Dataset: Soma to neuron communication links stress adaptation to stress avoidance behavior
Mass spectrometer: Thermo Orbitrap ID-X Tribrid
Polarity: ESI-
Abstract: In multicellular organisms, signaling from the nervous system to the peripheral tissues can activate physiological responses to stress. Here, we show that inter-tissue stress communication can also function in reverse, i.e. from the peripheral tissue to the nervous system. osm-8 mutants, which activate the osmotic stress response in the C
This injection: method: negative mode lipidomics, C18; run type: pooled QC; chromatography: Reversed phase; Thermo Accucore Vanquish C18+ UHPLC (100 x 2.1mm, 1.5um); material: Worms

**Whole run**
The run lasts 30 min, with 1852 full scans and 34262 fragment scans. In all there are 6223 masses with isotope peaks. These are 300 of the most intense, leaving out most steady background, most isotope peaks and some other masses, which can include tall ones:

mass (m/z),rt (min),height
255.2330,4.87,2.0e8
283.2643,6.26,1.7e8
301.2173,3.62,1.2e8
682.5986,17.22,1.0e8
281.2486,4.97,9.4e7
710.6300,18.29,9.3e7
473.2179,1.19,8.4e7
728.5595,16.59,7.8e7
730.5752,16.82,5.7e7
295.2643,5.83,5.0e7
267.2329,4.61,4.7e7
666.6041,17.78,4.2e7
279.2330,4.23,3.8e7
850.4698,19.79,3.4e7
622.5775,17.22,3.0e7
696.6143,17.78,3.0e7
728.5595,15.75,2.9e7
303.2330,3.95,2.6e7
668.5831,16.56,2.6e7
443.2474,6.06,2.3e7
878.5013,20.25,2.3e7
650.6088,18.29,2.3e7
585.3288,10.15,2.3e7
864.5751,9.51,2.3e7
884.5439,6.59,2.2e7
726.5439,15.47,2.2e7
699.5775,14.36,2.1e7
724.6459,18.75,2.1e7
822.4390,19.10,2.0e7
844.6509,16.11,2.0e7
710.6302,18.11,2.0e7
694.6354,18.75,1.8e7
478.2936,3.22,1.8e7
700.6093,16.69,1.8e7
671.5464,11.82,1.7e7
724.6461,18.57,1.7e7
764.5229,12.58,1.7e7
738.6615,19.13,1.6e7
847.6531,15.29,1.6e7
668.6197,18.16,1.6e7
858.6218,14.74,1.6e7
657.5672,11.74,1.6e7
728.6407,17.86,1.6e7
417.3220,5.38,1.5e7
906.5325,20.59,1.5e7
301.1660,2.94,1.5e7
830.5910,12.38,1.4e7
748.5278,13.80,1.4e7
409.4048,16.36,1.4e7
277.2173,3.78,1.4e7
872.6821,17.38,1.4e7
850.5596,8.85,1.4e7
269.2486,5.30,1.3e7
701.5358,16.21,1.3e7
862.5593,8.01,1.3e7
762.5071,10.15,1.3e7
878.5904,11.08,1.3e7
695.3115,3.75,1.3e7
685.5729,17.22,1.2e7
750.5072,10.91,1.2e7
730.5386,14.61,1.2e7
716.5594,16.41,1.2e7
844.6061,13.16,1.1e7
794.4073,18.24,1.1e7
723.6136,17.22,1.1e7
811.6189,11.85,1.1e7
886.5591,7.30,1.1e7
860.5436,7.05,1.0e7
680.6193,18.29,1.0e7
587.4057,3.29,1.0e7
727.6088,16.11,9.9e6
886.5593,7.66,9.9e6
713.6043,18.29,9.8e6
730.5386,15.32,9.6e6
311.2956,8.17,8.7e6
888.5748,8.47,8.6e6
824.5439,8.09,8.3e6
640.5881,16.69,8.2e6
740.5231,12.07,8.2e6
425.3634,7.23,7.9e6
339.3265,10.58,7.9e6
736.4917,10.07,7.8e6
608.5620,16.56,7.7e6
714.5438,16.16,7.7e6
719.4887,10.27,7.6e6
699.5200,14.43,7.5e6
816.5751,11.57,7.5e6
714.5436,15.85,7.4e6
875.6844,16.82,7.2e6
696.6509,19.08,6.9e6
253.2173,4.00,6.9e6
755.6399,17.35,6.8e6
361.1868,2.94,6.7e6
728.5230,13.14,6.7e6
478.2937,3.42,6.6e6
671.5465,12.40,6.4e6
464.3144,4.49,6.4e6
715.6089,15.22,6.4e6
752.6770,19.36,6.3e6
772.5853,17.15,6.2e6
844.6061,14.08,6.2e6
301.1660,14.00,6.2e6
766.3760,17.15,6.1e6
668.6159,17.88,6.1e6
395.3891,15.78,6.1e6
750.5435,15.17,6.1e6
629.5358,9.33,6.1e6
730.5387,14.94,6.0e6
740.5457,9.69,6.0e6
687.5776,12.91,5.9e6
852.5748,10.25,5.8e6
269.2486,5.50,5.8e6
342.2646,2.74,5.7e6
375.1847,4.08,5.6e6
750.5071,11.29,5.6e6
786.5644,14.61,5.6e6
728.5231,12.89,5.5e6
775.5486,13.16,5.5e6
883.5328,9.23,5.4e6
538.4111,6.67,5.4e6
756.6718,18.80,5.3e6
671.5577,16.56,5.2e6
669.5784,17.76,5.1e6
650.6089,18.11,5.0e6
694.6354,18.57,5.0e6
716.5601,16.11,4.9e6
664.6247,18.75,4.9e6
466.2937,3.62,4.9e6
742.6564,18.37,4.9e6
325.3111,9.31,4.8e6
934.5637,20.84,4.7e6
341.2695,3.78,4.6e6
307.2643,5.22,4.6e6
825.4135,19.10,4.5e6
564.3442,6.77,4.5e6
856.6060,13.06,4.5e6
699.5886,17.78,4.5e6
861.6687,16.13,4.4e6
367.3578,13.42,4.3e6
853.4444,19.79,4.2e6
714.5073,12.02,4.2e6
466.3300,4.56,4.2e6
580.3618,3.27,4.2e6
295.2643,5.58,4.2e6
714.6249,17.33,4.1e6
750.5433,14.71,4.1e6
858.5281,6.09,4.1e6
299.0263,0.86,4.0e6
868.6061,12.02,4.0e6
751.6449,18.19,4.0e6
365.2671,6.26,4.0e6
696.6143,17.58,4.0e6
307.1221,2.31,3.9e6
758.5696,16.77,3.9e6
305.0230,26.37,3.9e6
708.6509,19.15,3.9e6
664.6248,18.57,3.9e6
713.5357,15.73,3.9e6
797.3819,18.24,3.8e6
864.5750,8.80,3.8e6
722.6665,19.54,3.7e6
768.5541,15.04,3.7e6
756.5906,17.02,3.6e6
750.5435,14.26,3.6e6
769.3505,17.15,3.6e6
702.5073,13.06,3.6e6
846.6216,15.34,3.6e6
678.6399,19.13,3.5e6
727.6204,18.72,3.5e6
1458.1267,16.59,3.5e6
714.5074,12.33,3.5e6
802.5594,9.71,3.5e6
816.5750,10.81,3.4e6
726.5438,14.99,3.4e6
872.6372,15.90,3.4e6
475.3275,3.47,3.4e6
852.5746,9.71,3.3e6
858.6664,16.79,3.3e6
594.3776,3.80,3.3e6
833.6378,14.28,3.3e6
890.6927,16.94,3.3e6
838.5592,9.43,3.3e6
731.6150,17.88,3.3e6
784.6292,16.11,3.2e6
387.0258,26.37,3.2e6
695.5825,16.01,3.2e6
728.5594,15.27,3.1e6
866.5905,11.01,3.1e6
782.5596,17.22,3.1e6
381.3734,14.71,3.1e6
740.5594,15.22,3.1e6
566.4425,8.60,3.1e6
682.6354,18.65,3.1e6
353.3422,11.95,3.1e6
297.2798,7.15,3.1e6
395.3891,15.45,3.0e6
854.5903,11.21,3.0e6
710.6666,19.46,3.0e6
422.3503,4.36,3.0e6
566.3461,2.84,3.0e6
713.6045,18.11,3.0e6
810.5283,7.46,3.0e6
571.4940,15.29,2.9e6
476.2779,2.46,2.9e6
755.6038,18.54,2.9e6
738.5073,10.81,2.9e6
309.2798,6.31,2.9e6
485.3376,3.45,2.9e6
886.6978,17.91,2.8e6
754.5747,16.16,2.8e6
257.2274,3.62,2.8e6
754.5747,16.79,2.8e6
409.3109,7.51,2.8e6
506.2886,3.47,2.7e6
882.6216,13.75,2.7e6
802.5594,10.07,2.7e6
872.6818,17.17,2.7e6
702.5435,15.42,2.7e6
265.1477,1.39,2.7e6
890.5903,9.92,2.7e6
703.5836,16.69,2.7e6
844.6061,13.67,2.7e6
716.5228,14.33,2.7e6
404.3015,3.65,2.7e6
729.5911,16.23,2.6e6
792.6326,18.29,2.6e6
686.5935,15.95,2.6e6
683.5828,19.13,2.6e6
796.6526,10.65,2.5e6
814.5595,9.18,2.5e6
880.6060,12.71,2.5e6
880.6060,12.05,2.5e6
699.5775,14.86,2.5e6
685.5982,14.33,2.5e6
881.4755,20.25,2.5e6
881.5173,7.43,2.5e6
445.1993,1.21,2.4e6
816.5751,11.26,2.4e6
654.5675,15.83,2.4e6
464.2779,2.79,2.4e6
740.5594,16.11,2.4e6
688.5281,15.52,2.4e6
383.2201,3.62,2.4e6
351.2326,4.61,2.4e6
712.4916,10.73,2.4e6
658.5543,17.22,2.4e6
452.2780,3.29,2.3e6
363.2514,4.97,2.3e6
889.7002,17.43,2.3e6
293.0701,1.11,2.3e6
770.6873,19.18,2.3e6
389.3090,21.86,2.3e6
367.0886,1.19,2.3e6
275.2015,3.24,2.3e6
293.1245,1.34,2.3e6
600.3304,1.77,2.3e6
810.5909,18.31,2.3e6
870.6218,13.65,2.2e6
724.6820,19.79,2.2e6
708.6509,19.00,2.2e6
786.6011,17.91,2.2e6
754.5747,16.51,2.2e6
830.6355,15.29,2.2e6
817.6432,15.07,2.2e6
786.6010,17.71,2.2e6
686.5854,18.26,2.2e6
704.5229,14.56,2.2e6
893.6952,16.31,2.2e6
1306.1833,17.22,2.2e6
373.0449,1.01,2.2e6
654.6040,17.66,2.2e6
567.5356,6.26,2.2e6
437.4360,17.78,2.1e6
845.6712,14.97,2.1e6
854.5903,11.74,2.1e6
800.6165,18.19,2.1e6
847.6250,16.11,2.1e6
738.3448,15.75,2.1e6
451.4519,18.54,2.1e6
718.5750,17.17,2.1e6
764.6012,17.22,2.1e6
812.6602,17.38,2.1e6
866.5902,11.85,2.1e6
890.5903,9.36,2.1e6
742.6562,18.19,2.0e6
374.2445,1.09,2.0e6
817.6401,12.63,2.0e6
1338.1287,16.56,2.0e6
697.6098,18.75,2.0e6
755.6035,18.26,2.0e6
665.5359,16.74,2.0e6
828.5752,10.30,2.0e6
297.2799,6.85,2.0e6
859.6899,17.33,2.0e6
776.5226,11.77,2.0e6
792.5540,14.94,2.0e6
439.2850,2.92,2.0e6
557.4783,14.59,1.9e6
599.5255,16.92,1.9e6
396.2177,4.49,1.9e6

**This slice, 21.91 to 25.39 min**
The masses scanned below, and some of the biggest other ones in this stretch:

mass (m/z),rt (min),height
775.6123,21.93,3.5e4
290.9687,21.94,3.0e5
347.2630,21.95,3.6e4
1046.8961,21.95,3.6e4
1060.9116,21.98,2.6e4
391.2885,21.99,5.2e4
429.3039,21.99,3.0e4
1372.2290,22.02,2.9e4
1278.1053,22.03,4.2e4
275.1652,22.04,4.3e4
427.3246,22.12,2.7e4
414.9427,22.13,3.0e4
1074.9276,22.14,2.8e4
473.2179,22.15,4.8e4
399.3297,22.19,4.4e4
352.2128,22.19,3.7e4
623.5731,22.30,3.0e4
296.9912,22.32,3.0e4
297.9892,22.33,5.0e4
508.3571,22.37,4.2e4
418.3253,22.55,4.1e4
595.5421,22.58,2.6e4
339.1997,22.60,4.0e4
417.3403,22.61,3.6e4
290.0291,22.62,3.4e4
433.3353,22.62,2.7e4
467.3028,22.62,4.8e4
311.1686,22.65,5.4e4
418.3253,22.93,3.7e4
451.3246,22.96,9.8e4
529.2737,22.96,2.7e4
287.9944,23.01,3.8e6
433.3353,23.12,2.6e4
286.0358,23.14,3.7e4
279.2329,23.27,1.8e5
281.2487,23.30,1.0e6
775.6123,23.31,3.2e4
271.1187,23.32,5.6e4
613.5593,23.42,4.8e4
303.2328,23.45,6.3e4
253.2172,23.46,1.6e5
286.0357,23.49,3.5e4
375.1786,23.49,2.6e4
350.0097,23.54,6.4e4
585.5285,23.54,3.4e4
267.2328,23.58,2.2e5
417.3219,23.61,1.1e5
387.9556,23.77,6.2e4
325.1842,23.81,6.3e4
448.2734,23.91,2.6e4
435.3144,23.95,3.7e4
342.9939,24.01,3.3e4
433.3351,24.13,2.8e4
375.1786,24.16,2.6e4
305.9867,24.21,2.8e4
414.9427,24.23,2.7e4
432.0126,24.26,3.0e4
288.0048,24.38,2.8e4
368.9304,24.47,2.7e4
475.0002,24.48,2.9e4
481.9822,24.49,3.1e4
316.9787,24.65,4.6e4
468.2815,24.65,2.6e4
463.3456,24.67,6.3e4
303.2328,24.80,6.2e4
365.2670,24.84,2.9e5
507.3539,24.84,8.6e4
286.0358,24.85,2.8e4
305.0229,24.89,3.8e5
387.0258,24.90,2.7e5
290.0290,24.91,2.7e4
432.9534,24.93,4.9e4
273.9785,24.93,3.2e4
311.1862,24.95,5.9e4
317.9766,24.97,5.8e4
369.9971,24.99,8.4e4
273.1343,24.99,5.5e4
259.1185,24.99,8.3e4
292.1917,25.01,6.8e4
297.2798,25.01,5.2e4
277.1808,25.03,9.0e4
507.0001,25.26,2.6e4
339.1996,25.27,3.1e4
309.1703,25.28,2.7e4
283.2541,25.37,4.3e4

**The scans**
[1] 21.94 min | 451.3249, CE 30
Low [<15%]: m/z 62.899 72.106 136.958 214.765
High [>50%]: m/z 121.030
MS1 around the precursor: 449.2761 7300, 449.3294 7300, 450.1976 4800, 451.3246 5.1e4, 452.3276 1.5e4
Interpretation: Ranked ion formulas (unconfirmed): C27H47O3S- 0.15.

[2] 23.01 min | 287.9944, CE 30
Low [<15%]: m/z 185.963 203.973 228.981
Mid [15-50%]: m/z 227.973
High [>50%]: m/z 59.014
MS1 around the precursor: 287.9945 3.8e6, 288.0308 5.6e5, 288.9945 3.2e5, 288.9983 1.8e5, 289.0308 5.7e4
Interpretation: Ranked ion formulas (unconfirmed): C6H11NO8PS- 0.47. Neutral losses: C2H4O2 to 227.973.

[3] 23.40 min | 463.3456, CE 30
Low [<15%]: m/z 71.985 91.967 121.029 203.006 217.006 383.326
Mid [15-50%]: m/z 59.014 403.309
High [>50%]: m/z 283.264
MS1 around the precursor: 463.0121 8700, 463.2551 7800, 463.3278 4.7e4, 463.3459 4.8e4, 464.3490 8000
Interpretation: Ranked ion formulas (unconfirmed): C25H51O5S- 0.17. The spectrum may be mixed.

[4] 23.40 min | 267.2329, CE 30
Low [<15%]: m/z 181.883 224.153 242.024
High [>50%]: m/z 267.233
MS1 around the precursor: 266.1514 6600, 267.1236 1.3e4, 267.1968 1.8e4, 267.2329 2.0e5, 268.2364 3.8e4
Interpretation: Ion formula probably C17H31O2-. This scan alone may not settle the call.

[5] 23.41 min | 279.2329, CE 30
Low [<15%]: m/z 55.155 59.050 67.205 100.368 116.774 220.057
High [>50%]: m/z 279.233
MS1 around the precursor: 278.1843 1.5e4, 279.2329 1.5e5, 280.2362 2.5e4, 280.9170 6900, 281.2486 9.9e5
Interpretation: Ion formula C18H31O2-; adduct and structure open. This scan alone may not settle the call.

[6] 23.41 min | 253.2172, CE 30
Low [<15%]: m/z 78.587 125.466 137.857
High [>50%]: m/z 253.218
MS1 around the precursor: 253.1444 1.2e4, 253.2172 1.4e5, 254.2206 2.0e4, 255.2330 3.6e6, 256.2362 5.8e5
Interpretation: Ion formula C16H29O2-; adduct and structure open. This scan alone may not settle the call.

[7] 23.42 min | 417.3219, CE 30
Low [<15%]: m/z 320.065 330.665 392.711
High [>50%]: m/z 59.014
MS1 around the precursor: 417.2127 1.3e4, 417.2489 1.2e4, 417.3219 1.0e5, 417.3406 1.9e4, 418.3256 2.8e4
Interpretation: Ion formula probably C23H45O6-.

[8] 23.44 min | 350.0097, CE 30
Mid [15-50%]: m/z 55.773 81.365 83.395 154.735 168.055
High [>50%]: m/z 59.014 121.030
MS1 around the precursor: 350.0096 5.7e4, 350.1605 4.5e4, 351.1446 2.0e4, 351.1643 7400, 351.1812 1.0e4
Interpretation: Ion formula C13H10N3O5P2-; adduct and structure open. This scan alone may not settle the call.

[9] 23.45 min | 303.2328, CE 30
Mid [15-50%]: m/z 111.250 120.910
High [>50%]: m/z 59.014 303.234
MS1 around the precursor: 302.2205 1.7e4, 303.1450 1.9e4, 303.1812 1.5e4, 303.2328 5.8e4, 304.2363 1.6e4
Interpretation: Ion formula C20H31O2-; adduct and structure open. This scan alone may not settle the call. The spectrum may be mixed.

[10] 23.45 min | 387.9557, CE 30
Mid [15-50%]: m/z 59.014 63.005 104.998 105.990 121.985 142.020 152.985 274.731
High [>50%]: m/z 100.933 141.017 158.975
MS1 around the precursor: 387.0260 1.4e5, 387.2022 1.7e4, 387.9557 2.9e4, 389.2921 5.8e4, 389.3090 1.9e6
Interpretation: Reads as inorganic or metal-containing ion. This scan alone may not settle the call. The spectrum may be mixed.

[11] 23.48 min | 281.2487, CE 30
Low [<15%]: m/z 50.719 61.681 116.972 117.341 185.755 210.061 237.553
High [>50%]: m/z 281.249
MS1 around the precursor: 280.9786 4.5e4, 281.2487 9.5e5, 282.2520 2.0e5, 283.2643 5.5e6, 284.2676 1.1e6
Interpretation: Ion formula probably C18H33O2-. This scan alone may not settle the call.

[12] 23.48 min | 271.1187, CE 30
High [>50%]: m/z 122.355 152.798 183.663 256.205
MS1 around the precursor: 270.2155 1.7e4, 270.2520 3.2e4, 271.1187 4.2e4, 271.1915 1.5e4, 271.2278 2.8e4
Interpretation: Ion formula C13H19O6-; adduct and structure open. This scan alone may not settle the call. Much of the strong signal is not assigned to this ion. The spectrum may be mixed.

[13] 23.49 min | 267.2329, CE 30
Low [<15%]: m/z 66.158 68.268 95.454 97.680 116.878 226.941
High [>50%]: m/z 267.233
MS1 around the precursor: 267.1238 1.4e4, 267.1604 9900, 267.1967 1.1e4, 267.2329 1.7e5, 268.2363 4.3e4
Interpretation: Ion formula probably C17H31O2-. This scan alone may not settle the call.

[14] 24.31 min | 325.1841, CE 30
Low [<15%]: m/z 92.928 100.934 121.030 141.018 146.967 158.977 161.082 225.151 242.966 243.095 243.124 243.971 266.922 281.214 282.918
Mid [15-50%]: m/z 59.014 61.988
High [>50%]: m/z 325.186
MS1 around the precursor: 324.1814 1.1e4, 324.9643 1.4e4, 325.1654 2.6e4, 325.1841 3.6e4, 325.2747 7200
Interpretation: Not annotated. The spectrum may be mixed.

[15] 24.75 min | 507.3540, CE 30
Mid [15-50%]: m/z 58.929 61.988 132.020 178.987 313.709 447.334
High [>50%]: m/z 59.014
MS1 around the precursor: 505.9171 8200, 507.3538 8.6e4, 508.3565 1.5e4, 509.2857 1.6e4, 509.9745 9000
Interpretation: Neutral losses: C2H4O2 to 447.334.

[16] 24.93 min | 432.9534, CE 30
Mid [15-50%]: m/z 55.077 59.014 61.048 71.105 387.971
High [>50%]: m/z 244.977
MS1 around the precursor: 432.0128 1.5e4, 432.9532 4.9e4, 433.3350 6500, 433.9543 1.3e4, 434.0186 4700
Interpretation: Reads as inorganic or metal-containing ion. This scan alone may not settle the call.

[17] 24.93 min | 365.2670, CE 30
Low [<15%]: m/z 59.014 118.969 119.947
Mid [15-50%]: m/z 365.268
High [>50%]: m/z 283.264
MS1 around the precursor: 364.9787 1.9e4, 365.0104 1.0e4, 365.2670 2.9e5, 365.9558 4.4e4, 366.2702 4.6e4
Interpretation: Ion formula probably C20H38NaO4-. Another ion of the same compound would help confirm this.

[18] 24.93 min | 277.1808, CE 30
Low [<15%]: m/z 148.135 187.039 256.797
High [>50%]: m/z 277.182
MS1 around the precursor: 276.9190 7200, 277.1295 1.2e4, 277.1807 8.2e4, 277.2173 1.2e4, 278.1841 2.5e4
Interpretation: Ion formula C17H25O3-; adduct and structure open. This scan alone may not settle the call.

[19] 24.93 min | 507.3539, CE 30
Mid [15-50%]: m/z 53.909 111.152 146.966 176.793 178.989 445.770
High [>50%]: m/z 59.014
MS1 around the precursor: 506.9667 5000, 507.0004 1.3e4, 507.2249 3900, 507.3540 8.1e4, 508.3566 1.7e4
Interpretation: Ranked ion formulas (unconfirmed): C26H51O9- 0.20.

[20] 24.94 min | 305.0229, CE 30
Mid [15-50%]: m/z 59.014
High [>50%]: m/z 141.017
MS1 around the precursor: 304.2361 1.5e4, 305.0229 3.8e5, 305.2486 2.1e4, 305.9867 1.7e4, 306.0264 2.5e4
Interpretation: Reads as salt cluster ion (C8H12O8Na3-).

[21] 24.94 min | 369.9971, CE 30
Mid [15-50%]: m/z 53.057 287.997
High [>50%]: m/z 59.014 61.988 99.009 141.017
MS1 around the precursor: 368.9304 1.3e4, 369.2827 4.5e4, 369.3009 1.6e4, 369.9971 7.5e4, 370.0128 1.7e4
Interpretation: Reads as magnesium adduct ion (MgC16H9NO6Cl-). The spectrum may be mixed.

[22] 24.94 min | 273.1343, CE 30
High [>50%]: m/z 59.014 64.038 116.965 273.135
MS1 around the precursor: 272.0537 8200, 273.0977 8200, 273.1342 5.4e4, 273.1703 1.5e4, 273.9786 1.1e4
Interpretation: Ion formula probably C13H21O6-. This scan alone may not settle the call. Much of the strong signal is not assigned to this ion.

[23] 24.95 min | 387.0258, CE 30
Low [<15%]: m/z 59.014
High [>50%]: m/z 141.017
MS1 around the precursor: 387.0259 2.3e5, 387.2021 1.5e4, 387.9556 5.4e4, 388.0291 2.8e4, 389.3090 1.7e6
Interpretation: Reads as salt cluster ion (C10H15O10Na4-).

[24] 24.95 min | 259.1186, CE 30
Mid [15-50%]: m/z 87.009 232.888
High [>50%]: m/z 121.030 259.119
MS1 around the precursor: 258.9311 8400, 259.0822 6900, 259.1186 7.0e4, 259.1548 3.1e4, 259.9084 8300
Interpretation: Ion formula probably C12H19O6-. The spectrum may be mixed.

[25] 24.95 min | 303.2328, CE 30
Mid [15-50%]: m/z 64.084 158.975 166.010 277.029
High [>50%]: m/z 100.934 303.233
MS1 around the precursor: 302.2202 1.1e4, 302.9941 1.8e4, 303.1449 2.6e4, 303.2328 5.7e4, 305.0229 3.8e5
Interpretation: Ion formula C20H31O2-; adduct and structure open. This scan alone may not settle the call. Much of the strong signal is not assigned to this ion. The spectrum may be mixed.

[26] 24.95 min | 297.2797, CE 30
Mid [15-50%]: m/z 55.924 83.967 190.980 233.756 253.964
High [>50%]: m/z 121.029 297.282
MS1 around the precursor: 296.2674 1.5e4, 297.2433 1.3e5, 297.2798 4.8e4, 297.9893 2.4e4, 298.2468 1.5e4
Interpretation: Ion formula probably C19H37O2-. The spectrum may be mixed.

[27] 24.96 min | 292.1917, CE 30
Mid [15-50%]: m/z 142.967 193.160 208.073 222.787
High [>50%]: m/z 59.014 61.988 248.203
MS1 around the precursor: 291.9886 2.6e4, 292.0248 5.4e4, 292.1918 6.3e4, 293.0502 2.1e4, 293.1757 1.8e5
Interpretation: Ion formula probably C17H26NO3-. Another ion of the same compound would help confirm this. The spectrum may be mixed.

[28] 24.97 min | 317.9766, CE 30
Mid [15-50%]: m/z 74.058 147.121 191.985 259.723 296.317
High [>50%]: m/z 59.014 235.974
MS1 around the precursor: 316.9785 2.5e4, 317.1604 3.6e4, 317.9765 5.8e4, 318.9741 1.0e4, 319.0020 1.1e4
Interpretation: Reads as salt cluster ion (C6H11NO8PNaK-). This scan alone may not settle the call.

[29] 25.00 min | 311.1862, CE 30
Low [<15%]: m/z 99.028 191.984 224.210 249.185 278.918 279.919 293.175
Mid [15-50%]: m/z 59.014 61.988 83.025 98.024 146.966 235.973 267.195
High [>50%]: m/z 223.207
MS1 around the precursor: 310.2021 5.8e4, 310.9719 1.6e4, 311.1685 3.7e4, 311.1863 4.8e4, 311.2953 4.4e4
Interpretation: Ion formula probably C17H27O5-. The spectrum may be mixed.

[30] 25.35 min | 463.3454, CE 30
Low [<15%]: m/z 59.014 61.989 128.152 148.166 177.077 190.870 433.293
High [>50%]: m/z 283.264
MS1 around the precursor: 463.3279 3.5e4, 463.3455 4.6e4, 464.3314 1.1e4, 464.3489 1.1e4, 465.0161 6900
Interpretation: Ranked ion formulas (unconfirmed): C25H51O5S- 0.20; C27H48N2O2P- 0.09.

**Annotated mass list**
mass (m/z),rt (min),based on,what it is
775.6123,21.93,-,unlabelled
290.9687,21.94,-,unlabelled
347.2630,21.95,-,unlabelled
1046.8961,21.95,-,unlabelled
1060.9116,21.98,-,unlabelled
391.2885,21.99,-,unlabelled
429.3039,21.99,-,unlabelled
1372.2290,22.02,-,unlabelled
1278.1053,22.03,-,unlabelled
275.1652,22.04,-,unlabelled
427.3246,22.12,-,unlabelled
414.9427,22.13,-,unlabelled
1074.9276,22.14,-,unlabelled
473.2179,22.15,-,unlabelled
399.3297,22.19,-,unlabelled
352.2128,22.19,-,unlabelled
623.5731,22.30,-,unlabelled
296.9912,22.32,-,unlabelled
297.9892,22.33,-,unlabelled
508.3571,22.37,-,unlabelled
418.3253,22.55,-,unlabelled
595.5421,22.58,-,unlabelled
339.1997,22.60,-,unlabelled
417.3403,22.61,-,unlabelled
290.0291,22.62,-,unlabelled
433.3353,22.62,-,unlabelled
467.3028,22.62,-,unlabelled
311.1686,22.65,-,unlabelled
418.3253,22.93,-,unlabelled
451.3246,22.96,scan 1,unlabelled
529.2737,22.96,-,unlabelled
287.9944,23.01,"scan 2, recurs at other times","unlabelled (perhaps background, or a peak's tail)"
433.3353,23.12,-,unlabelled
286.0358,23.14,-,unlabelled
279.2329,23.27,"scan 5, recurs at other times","probably C18H31O2- (perhaps background, or a peak's tail)"
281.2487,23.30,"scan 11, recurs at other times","tentatively C18H33O2- (perhaps background, or a peak's tail)"
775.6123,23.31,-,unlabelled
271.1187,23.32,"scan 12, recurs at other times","probably C13H19O6- (the spectrum may be mixed) (perhaps background, or a peak's tail)"
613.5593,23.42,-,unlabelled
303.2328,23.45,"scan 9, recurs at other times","probably C20H31O2- (the spectrum may be mixed) (perhaps background, or a peak's tail)"
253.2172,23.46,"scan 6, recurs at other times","probably C16H29O2- (perhaps background, or a peak's tail)"
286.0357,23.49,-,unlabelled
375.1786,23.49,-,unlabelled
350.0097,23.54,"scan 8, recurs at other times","probably C13H10N3O5P2- (perhaps background, or a peak's tail)"
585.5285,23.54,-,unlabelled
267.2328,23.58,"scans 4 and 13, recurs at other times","tentatively C17H31O2- (perhaps background, or a peak's tail)"
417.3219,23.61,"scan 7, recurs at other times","tentatively C23H45O6- (perhaps background, or a peak's tail)"
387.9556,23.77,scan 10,probably an inorganic or metal-containing ion
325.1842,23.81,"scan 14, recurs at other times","unlabelled (perhaps background, or a peak's tail)"
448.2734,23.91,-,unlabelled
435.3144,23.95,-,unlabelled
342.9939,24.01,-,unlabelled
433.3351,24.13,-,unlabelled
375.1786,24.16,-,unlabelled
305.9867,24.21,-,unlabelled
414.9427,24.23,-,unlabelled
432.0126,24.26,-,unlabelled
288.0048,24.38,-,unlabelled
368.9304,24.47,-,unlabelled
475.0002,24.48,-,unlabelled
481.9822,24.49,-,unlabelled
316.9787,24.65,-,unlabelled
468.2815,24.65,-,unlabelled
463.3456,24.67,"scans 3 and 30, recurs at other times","unlabelled (perhaps background, or a peak's tail)"
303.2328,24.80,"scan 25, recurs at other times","probably C20H31O2- (the spectrum may be mixed) (perhaps background, or a peak's tail)"
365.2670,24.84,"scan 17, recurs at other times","tentatively C20H38NaO4- (perhaps background, or a peak's tail)"
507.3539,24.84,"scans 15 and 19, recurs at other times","unlabelled (perhaps background, or a peak's tail)"
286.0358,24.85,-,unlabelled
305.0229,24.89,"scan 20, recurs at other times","probably a salt cluster ion (perhaps background, or a peak's tail)"
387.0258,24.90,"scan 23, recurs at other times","probably a salt cluster ion (perhaps background, or a peak's tail)"
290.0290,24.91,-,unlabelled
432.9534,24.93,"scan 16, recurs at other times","probably an inorganic or metal-containing ion (perhaps background, or a peak's tail)"
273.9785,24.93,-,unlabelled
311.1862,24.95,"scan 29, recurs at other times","tentatively C17H27O5- (the spectrum may be mixed) (perhaps background, or a peak's tail)"
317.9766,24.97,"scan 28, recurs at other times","probably a salt cluster ion (perhaps background, or a peak's tail)"
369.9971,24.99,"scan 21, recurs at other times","probably a magnesium adduct ion (perhaps background, or a peak's tail)"
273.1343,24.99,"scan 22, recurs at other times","tentatively C13H21O6- (the spectrum may be mixed) (perhaps background, or a peak's tail)"
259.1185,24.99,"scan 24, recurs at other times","tentatively C12H19O6- (the spectrum may be mixed) (perhaps background, or a peak's tail)"
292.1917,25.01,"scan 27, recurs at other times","tentatively C17H26NO3- (the spectrum may be mixed) (perhaps background, or a peak's tail)"
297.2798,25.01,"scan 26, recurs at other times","tentatively C19H37O2- (the spectrum may be mixed) (perhaps background, or a peak's tail)"
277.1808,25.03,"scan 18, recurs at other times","probably C17H25O3- (perhaps background, or a peak's tail)"
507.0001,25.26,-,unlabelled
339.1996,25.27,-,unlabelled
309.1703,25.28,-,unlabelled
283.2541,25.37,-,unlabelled